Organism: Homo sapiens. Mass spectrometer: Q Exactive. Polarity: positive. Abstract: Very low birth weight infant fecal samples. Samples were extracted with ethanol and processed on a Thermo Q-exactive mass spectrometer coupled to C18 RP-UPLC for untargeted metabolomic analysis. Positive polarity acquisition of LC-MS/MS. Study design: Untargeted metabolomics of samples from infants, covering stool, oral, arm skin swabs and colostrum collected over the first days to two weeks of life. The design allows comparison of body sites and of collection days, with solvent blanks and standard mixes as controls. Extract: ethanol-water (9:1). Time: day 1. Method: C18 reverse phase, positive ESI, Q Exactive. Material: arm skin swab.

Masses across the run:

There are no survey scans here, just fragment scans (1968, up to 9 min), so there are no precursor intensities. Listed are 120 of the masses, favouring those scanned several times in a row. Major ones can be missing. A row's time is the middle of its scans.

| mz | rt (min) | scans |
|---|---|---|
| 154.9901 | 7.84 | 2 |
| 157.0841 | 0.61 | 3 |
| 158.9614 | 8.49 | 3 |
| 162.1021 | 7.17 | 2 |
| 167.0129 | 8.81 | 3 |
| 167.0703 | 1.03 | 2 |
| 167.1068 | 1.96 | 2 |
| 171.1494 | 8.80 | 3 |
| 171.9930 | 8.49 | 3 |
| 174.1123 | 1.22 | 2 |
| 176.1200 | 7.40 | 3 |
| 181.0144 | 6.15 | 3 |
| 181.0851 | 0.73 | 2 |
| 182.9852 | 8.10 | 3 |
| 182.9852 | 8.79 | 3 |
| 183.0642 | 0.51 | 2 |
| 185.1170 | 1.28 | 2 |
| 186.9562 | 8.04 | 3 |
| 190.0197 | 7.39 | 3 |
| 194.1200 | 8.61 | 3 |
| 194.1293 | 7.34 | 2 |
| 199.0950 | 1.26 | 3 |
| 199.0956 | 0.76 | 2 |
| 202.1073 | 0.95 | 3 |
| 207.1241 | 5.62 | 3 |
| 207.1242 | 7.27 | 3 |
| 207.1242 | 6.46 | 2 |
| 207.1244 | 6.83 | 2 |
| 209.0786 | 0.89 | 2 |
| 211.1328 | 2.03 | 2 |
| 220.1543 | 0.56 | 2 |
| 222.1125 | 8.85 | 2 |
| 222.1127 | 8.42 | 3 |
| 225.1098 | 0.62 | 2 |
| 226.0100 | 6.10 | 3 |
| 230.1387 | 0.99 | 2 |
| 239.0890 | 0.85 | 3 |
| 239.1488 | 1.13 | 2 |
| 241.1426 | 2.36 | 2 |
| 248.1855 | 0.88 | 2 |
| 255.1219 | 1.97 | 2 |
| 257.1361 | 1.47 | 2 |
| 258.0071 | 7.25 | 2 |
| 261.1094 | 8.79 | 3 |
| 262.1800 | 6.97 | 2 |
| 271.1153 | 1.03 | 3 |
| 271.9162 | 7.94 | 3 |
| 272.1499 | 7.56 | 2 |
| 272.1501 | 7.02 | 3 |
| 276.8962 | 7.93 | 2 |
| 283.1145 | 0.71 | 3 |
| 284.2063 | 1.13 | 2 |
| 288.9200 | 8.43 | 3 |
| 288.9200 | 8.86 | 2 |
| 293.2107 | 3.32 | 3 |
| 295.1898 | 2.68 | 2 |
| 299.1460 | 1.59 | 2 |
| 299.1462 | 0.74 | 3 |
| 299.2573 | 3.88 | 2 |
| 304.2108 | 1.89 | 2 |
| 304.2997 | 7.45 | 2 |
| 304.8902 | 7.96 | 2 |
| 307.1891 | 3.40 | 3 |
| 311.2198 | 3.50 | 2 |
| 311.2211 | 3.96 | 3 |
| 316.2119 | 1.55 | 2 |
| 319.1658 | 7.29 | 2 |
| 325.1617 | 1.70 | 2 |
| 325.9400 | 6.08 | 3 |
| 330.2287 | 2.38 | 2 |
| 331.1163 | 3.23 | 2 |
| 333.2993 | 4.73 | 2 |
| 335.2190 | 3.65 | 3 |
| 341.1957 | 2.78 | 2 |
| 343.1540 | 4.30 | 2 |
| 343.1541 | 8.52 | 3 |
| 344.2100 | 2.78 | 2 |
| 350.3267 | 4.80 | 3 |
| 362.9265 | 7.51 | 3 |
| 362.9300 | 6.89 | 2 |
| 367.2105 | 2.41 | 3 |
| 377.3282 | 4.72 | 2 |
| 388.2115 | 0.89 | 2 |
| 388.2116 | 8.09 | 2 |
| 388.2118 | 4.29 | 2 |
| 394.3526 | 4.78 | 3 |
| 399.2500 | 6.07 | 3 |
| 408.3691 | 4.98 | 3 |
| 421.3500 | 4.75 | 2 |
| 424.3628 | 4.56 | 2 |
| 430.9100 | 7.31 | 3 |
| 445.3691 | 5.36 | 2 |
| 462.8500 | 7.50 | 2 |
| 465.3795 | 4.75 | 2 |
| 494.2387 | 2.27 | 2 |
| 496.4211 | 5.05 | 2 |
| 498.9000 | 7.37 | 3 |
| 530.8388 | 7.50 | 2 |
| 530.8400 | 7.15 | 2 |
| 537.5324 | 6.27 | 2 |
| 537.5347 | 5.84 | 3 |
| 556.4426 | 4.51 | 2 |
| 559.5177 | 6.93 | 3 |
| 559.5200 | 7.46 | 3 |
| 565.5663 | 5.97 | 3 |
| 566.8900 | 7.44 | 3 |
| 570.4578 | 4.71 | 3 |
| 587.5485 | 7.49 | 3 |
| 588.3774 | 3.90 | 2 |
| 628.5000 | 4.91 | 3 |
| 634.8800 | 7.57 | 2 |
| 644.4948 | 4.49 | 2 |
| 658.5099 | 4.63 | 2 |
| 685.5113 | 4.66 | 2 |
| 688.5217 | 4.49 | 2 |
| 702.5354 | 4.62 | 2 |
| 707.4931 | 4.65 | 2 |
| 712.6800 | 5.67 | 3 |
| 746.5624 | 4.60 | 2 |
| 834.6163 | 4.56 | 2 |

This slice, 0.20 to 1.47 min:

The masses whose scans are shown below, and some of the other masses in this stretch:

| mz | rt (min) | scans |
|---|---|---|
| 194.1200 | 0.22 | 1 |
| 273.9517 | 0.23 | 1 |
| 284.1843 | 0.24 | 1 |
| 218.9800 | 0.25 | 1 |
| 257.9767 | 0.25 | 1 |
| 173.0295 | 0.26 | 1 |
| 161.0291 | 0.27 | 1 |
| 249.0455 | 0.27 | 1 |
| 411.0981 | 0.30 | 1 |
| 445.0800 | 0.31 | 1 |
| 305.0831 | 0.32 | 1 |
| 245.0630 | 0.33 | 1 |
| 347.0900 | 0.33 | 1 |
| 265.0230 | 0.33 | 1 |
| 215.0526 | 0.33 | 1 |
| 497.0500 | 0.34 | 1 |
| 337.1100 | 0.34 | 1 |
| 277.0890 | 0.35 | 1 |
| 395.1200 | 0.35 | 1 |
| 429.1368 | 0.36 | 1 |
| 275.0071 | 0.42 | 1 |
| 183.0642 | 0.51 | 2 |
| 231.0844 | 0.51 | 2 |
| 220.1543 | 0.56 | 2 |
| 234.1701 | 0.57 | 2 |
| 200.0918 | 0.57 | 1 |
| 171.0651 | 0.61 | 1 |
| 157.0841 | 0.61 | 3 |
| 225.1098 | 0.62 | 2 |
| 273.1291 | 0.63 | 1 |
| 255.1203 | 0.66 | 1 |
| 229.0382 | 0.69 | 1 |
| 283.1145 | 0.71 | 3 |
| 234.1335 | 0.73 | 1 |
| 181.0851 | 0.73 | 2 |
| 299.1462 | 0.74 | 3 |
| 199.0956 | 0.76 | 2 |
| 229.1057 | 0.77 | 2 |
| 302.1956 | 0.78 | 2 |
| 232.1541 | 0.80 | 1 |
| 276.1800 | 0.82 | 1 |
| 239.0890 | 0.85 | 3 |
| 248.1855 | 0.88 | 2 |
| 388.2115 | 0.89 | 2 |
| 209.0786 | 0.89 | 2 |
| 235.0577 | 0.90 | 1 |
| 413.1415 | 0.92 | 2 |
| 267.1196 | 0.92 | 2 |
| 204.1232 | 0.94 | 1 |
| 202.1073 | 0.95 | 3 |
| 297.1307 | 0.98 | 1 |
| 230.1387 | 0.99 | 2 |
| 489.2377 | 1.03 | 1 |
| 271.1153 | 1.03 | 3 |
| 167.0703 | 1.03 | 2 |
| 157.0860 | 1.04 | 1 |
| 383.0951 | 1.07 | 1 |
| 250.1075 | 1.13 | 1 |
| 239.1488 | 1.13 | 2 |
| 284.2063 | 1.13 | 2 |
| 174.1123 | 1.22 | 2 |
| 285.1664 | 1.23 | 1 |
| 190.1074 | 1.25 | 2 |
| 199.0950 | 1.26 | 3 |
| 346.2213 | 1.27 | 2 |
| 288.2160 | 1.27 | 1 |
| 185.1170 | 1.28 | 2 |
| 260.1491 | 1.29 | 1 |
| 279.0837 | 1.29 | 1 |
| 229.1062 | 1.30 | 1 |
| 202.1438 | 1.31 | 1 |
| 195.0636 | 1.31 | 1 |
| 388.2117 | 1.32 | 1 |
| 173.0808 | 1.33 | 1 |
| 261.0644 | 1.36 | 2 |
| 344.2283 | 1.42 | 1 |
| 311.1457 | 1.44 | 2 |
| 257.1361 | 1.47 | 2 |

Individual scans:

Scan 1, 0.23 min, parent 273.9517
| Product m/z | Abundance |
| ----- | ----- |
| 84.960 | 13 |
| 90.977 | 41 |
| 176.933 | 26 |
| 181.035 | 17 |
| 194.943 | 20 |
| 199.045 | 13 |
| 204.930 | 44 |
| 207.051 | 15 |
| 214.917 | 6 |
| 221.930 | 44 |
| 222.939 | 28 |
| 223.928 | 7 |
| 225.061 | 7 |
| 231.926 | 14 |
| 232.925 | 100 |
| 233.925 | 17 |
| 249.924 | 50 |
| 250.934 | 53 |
Reads as inorganic or metal-containing ion. Confidence 0.80.

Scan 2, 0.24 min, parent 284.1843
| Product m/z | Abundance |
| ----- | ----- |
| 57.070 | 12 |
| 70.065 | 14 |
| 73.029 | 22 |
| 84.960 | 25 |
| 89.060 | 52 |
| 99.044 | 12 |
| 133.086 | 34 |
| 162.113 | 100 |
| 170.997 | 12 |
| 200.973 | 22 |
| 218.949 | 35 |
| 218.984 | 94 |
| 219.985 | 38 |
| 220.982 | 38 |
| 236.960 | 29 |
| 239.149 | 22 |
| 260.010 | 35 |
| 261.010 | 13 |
Tentative composition C15H26NO4+. This scan alone may not settle the call. Some main peaks are unassigned, so the spectrum may be mixed.

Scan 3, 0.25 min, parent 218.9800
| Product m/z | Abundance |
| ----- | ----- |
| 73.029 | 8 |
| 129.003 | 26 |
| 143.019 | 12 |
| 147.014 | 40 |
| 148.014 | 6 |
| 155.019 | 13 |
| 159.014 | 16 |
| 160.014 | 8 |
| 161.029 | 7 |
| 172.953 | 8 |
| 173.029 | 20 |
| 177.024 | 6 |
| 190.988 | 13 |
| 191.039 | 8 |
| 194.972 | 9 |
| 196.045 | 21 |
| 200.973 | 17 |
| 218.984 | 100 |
Reads as inorganic or metal-containing ion. This scan alone may not settle the call. Confidence 0.78.

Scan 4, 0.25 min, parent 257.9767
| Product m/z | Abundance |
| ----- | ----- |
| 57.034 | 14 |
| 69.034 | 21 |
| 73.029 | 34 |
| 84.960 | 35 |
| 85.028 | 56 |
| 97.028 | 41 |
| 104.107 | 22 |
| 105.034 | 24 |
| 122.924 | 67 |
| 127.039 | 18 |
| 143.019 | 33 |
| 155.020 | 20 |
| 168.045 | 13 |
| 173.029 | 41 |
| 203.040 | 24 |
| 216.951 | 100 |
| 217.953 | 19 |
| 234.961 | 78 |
Reads as inorganic or metal-containing ion. This scan alone may not settle the call. Confidence 0.78.

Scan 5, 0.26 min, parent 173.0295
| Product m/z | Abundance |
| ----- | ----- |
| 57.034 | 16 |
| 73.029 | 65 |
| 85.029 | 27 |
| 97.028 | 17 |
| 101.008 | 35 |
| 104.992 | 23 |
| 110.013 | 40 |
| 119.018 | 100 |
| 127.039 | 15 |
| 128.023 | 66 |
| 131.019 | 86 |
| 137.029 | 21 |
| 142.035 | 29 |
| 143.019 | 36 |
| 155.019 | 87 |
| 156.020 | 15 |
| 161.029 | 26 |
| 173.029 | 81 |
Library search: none. No formula scored well. Precursor loses H2O to 155.019, CH2O to 143.019, C2H2O to 131.019.

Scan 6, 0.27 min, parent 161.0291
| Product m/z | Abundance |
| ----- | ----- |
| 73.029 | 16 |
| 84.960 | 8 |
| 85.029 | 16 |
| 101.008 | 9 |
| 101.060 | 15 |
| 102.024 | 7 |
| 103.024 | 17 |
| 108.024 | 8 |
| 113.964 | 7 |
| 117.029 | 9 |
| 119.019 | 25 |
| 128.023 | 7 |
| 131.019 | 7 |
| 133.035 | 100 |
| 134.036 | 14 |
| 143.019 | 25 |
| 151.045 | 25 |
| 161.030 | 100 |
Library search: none. No formula scored well. Precursor loses H2O to 143.019, CO to 133.035, C2H2O to 119.019.

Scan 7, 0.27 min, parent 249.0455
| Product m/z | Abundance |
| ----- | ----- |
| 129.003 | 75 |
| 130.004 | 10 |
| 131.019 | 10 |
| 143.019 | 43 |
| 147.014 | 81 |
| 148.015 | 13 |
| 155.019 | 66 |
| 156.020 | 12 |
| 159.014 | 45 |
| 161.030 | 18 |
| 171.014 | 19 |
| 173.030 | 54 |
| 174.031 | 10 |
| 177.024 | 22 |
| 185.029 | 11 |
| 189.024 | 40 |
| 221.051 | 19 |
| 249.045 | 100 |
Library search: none. No formula scored well. Precursor loses CO to 221.051, C2H4O2 to 189.024, CH2O2 + H2O to 185.029.

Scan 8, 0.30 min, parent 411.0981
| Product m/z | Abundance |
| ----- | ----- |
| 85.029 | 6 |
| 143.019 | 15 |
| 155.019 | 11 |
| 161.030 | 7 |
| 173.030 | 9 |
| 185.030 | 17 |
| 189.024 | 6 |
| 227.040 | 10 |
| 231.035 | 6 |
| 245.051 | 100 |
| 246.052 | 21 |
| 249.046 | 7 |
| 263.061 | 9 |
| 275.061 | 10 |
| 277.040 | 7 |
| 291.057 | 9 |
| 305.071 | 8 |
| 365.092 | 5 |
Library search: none. Formula candidates: C12H19N4O12+ 0.11; C19H20N2NaO5S+ 0.11. Low-mass fragments fit 85.029 C4H5O2+.

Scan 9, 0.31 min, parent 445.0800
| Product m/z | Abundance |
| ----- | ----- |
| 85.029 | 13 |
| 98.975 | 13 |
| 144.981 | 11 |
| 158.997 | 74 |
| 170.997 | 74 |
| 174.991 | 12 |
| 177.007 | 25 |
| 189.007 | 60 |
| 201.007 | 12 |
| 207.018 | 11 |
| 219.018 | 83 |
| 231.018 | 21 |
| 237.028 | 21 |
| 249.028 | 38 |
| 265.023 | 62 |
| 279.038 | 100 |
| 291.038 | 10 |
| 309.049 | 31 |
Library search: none. No formula scored well. Low-mass fragments fit 85.029 C4H5O2+.

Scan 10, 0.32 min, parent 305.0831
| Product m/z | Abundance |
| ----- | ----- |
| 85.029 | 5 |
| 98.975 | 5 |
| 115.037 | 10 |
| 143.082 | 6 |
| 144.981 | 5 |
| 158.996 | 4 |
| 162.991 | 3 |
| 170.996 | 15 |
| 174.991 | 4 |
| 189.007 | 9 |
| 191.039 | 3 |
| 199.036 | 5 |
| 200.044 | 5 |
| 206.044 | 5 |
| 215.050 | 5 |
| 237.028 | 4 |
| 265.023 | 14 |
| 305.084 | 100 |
Reads as metal adduct ion. Confidence 0.60.

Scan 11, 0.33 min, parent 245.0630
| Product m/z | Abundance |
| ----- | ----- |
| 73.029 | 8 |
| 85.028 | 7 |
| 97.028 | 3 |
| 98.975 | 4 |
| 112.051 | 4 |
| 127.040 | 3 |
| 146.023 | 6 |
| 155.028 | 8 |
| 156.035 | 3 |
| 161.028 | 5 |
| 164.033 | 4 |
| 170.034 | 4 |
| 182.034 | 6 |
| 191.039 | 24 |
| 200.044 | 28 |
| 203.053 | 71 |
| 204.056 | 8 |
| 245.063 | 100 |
C8H14NaO7+; most likely C8H14O7 as [M+Na]+. No structure assigned. This scan alone may not settle the call. Confidence 0.80.
Peak formulas, by exact mass: 73.029 = C3H5O2+ | 85.028 = C4H5O2+ | 97.028 = C5H5O2+ | 127.040 = C6H7O3+ | 203.053 = C6H12NaO6+ (C2H2O lost) | 245.063 = C8H14NaO7+ precursor

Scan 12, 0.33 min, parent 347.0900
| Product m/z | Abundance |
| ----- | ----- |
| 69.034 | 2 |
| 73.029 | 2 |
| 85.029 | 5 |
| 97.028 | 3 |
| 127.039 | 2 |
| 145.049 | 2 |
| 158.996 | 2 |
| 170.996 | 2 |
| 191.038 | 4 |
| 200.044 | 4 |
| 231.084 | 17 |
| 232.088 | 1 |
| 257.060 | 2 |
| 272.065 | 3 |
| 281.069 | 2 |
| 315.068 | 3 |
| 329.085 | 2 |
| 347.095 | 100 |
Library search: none. No formula scored well. Low-mass fragments fit 85.029 C4H5O2+, 73.029 C3H5O2+, 69.034 C4H5O+.

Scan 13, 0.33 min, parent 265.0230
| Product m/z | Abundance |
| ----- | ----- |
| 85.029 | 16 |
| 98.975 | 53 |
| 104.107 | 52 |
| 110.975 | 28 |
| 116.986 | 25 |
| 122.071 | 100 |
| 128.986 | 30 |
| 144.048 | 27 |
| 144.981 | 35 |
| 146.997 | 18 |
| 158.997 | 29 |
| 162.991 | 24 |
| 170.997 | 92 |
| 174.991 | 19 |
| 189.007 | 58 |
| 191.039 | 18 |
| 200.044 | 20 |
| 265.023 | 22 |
Probably not a sample metabolite as such: calcium adduct ion, CaC7H13O8+. This scan alone may not settle the call. Confidence 0.95.

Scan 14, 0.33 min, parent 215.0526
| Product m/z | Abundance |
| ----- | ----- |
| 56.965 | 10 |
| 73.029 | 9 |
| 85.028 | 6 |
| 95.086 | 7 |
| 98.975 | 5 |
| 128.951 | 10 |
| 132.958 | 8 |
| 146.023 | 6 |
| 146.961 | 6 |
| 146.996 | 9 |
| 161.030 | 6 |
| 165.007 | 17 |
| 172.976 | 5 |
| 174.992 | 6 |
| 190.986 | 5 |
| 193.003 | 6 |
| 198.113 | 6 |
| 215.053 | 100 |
Composition C7H12NaO6+; not identified further. Another ion of the same compound would help confirm this.

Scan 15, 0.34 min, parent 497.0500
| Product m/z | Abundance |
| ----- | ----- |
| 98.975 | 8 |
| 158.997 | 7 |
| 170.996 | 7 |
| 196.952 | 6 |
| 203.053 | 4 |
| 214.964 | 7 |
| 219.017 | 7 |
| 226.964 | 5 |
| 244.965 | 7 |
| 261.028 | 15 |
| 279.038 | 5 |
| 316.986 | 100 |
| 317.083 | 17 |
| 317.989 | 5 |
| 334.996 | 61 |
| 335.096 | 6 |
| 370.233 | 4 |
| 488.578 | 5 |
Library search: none. No formula scored well. Precursor loses C6H10O5 to 334.996, C6H12O6 to 316.986.

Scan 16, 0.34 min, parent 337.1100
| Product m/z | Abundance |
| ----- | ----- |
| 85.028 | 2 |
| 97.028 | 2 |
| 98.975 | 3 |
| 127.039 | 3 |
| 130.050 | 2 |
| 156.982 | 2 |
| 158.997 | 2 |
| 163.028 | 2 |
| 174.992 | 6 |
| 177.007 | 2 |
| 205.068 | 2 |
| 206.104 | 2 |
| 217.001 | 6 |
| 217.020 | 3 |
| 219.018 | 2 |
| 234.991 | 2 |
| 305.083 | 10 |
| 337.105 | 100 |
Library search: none. No formula scored well. Precursor loses CH4O to 305.083, C5H8O4 to 205.068. Low-mass fragments fit 130.050 C5H8NO3+, 127.039 C6H7O3+, 97.028 C5H5O2+, 85.028 C4H5O2+.

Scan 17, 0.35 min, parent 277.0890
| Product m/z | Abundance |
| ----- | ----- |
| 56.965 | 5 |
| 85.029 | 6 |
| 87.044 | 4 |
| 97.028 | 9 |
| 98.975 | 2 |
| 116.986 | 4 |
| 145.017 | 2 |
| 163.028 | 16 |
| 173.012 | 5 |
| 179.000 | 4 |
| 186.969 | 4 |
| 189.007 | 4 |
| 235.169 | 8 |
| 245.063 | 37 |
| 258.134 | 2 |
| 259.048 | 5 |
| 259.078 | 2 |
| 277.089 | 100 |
Reads as metal adduct ion. Confidence 0.61.

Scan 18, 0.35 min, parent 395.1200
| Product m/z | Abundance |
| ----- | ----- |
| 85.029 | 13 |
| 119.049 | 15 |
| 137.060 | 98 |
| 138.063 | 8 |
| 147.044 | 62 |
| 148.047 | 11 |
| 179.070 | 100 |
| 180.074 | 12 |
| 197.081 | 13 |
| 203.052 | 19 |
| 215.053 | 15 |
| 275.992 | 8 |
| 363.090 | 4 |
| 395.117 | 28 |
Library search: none. Formula candidates: C19H18F3N2O4+ 0.24. Low-mass fragments fit 85.029 C4H5O2+.

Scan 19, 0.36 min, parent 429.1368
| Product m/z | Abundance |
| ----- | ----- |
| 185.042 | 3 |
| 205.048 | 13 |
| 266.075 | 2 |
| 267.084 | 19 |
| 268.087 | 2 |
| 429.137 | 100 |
Tentatively COc1cc(C(O)C(O)CO)cc(OC)c1OC1OC(CO)C(O)C(O)C1O or a related isomer (C17H26O11, [M+Na]+). Confidence 0.69.
Peak formulas, by exact mass: 185.042 = C6H10NaO5+ | 205.048 = C9H10NaO4+ | 266.075 = C11H15NaO6+• | 267.084 = C11H16NaO6+ | 429.137 = C17H26NaO11+ precursor

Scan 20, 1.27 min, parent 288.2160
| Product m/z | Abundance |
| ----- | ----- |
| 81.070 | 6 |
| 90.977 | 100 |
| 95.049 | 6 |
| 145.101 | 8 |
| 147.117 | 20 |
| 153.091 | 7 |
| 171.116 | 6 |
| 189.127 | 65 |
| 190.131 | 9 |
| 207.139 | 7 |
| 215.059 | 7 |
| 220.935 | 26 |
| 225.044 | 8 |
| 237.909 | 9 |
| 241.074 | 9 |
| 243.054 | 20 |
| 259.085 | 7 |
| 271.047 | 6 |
Tentative composition C15H30NO4+. This scan alone may not settle the call. Some main peaks are unassigned, so the spectrum may be mixed.

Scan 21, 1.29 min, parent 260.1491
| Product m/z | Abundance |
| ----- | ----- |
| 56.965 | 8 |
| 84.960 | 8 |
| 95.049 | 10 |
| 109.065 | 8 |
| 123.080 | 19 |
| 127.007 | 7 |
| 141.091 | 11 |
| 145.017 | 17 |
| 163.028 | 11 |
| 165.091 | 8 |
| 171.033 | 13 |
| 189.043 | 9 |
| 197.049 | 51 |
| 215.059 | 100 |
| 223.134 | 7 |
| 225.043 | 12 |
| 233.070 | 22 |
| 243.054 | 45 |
Tentative composition C12H22NO5+. This scan alone may not settle the call. Some main peaks are unassigned, so the spectrum may be mixed.

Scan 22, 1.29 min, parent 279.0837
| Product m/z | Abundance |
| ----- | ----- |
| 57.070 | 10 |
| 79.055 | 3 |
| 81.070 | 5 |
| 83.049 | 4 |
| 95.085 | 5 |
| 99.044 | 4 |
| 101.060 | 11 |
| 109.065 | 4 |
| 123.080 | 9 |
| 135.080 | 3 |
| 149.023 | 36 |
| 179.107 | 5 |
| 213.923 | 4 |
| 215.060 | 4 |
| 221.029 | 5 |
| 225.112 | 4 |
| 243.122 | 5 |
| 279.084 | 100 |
Tentative composition C12H16NaO6+. Confidence 0.58.
Peak formulas, by exact mass: 57.070 = C4H9+ | 79.055 = C6H7+ | 81.070 = C6H9+ | 83.049 = C5H7O+ | 95.085 = C7H11+ | 99.044 = C5H7O2+ | 101.060 = C5H9O2+ | 109.065 = C7H9O+ | 123.080 = C8H11O+ | 135.080 = C9H11O+ | 149.023 = C8H5O3+ | 279.084 = C12H16NaO6+ precursor
Possible structures for C12H16O6 [M+Na]+ (probability): Diethylsuccinoylsuccinate, CCOC(=O)C1=C(O)CC(C(=O)OCC)=C(O)C1: 0.09 | diethyl 3,6-dioxocyclohexane-1,2-dicarboxylate, CCOC(=O)C1C(=O)CCC(=O)C1C(=O)OCC: 0.07 | not listed: 0.84

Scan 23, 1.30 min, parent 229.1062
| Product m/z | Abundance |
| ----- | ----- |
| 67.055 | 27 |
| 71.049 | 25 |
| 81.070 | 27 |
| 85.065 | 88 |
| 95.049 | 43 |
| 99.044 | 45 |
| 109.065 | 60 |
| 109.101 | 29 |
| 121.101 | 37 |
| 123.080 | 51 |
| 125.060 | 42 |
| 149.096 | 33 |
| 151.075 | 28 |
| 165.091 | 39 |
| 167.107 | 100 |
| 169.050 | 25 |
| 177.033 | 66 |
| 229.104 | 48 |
C11H17O5+; most likely C11H16O5 as [M+H]+. No structure assigned. This scan alone may not settle the call. Confidence 0.75.
Peak formulas, by exact mass: 67.055 = C5H7+ | 71.049 = C4H7O+ | 81.070 = C6H9+ | 85.065 = C5H9O+ | 95.049 = C6H7O+ | 99.044 = C5H7O2+ | 109.065 = C7H9O+ | 109.101 = C8H13+ | 121.101 = C9H13+ | 123.080 = C8H11O+ | 125.060 = C7H9O2+ | 149.096 = C10H13O+ (CH4O4 lost) | 151.075 = C9H11O2+ (C2H6O3 lost) | 165.091 = C10H13O2+ (CH2O2 + H2O lost) | 167.107 = C10H15O2+ (CH2O3 lost) | 169.050 = C8H9O4+ (C3H8O lost) | 229.104 = C11H17O5+ precursor

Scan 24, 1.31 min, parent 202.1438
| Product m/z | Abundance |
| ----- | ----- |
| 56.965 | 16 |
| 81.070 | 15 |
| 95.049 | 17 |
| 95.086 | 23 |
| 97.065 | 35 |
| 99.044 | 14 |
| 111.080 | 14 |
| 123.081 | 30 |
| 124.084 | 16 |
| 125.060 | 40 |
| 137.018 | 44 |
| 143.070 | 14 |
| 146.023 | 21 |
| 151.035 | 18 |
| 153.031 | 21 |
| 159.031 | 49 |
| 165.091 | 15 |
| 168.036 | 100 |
C10H20NO3+; most likely C10H16O3 as [M+NH4]+. No structure assigned. Some main peaks are unassigned, so the spectrum may be mixed.

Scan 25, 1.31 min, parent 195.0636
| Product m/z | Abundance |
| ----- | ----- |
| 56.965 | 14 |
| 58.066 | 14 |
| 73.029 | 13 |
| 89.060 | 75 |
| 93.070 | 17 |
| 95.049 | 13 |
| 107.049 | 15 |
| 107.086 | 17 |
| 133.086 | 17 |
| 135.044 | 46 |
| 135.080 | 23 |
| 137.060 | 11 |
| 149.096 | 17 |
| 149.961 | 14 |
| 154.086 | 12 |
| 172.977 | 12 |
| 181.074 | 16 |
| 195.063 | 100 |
Tentative composition C8H12NaO4+. This scan alone may not settle the call. Confidence 0.76.
Peak formulas, by exact mass: 73.029 = C3H5O2+ | 89.060 = C4H9O2+ | 93.070 = C7H9+ | 95.049 = C6H7O+ | 107.049 = C7H7O+ | 135.044 = C8H7O2+ | 137.060 = C8H9O2+ | 195.063 = C8H12NaO4+ precursor

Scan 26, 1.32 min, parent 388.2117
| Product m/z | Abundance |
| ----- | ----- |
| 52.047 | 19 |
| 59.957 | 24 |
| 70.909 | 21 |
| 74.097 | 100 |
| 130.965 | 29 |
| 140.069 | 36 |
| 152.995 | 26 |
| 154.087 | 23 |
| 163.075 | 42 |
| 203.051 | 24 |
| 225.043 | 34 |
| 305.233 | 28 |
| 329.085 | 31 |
Tentative composition C22H30NO5+. Some main peaks are unassigned, so the spectrum may be mixed.

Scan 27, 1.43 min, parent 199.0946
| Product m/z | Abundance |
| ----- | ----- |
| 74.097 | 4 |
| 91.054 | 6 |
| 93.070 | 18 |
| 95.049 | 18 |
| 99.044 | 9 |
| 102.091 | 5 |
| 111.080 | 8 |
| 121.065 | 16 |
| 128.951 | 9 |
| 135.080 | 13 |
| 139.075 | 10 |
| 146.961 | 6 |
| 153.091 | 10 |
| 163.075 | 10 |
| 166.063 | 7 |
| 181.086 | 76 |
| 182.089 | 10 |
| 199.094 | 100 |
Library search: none. No formula scored well. Low-mass fragments fit 121.065 C8H9O+, 111.080 C7H11O+, 99.044 C5H7O2+, 95.049 C6H7O+, 93.070 C7H9+, 91.054 C7H7+.

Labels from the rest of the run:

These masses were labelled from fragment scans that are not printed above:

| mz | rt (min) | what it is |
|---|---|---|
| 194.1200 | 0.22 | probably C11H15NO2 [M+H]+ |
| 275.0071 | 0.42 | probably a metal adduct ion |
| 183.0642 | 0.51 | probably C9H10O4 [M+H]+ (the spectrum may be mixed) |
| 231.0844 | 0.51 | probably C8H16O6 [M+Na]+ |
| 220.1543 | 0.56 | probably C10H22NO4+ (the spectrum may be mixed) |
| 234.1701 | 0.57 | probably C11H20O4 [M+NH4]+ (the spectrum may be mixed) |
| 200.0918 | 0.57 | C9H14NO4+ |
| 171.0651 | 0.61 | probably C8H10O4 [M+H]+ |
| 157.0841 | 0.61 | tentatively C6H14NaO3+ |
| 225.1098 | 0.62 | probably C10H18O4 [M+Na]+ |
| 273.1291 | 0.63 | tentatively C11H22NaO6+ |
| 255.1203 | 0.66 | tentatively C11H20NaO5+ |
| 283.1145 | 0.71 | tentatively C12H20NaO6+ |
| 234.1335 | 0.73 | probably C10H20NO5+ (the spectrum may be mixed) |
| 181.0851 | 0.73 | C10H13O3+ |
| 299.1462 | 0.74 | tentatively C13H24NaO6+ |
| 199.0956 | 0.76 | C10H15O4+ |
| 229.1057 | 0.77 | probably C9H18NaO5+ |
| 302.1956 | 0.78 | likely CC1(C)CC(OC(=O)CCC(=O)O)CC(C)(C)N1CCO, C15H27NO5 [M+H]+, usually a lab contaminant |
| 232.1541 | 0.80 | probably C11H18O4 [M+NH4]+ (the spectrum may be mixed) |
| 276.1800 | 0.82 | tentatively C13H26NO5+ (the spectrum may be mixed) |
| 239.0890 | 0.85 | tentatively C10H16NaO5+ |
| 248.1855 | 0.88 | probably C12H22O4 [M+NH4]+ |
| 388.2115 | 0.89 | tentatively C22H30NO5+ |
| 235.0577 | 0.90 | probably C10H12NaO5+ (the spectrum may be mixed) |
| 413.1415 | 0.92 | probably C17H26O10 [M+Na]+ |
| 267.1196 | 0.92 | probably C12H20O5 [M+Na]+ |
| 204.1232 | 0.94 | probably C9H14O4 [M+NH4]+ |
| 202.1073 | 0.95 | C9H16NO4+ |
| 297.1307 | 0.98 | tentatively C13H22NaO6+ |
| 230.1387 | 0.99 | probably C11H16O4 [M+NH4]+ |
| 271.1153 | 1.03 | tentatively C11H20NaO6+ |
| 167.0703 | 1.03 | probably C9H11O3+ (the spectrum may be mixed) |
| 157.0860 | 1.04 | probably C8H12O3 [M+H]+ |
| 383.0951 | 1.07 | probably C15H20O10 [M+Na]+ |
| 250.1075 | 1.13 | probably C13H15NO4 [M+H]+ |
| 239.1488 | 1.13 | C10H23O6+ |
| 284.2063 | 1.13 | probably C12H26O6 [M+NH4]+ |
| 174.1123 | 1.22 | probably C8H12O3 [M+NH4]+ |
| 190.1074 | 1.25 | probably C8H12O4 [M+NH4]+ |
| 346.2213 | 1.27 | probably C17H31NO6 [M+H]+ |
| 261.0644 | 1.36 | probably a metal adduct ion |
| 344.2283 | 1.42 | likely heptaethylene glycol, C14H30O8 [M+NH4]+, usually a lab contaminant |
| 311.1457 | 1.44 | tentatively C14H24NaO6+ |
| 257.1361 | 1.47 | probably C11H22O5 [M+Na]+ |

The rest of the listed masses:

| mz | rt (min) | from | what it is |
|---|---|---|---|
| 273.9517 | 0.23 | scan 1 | probably an inorganic or metal-containing ion |
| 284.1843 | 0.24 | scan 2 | tentatively C15H26NO4+ (the spectrum may be mixed) |
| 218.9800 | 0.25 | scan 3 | probably an inorganic or metal-containing ion |
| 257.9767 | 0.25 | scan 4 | probably an inorganic or metal-containing ion |
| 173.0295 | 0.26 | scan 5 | unlabelled |
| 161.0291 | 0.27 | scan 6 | unlabelled |
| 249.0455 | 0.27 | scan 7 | unlabelled |
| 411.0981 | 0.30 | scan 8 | unlabelled |
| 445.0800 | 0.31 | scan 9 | unlabelled |
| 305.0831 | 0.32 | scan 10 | probably a metal adduct ion |
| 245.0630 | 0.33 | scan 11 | probably C8H14O7 [M+Na]+ |
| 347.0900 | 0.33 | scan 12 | unlabelled |
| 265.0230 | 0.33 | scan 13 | probably a calcium adduct ion |
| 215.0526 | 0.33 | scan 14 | probably C7H12NaO6+ |
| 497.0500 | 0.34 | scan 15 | unlabelled |
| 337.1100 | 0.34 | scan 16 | unlabelled |
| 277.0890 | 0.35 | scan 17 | probably a metal adduct ion |
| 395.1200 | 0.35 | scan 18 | unlabelled |
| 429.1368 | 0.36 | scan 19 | tentatively COc1cc(C(O)C(O)CO)cc(OC)c1OC1OC(CO)C(O)C(O)C1O or an isomer, C17H26O11 [M+Na]+ |
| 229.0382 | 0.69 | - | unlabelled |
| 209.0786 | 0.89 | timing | probably [M+Na]+ of the molecule that gives 204.1232 (C9H14O4) |
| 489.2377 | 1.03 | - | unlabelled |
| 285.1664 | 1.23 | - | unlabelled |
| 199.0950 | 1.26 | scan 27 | unlabelled |
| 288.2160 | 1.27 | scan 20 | tentatively C15H30NO4+ (the spectrum may be mixed) |
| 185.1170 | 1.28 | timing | probably [M+H]+ of the molecule that gives 202.1438 (C10H16O3) |
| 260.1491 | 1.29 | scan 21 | tentatively C12H22NO5+ (the spectrum may be mixed) |
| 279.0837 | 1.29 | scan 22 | tentatively C12H16NaO6+ |
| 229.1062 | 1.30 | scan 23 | probably C11H16O5 [M+H]+ |
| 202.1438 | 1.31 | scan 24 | probably C10H16O3 [M+NH4]+ (the spectrum may be mixed) |
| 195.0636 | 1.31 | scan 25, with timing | probably [M+Na]+ of the molecule that gives 190.1074 (C8H12O4) |
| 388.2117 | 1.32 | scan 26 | tentatively C22H30NO5+ (the spectrum may be mixed) |
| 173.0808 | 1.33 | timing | probably [M+H]+ of the molecule that gives 190.1074 (C8H12O4) |

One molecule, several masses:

- At 0.94 min, 2 masses probably come from one molecule, C9H14O4: 204.1232 [M+NH4]+ and 209.0786 [M+Na]+.
- At 1.25 min, 3 masses probably come from one molecule, C8H12O4: 190.1074 [M+NH4]+, 173.0808 [M+H]+ and 195.0636 [M+Na]+.
- At 1.31 min, 2 masses probably come from one molecule, C10H16O3: 202.1438 [M+NH4]+ and 185.1170 [M+H]+.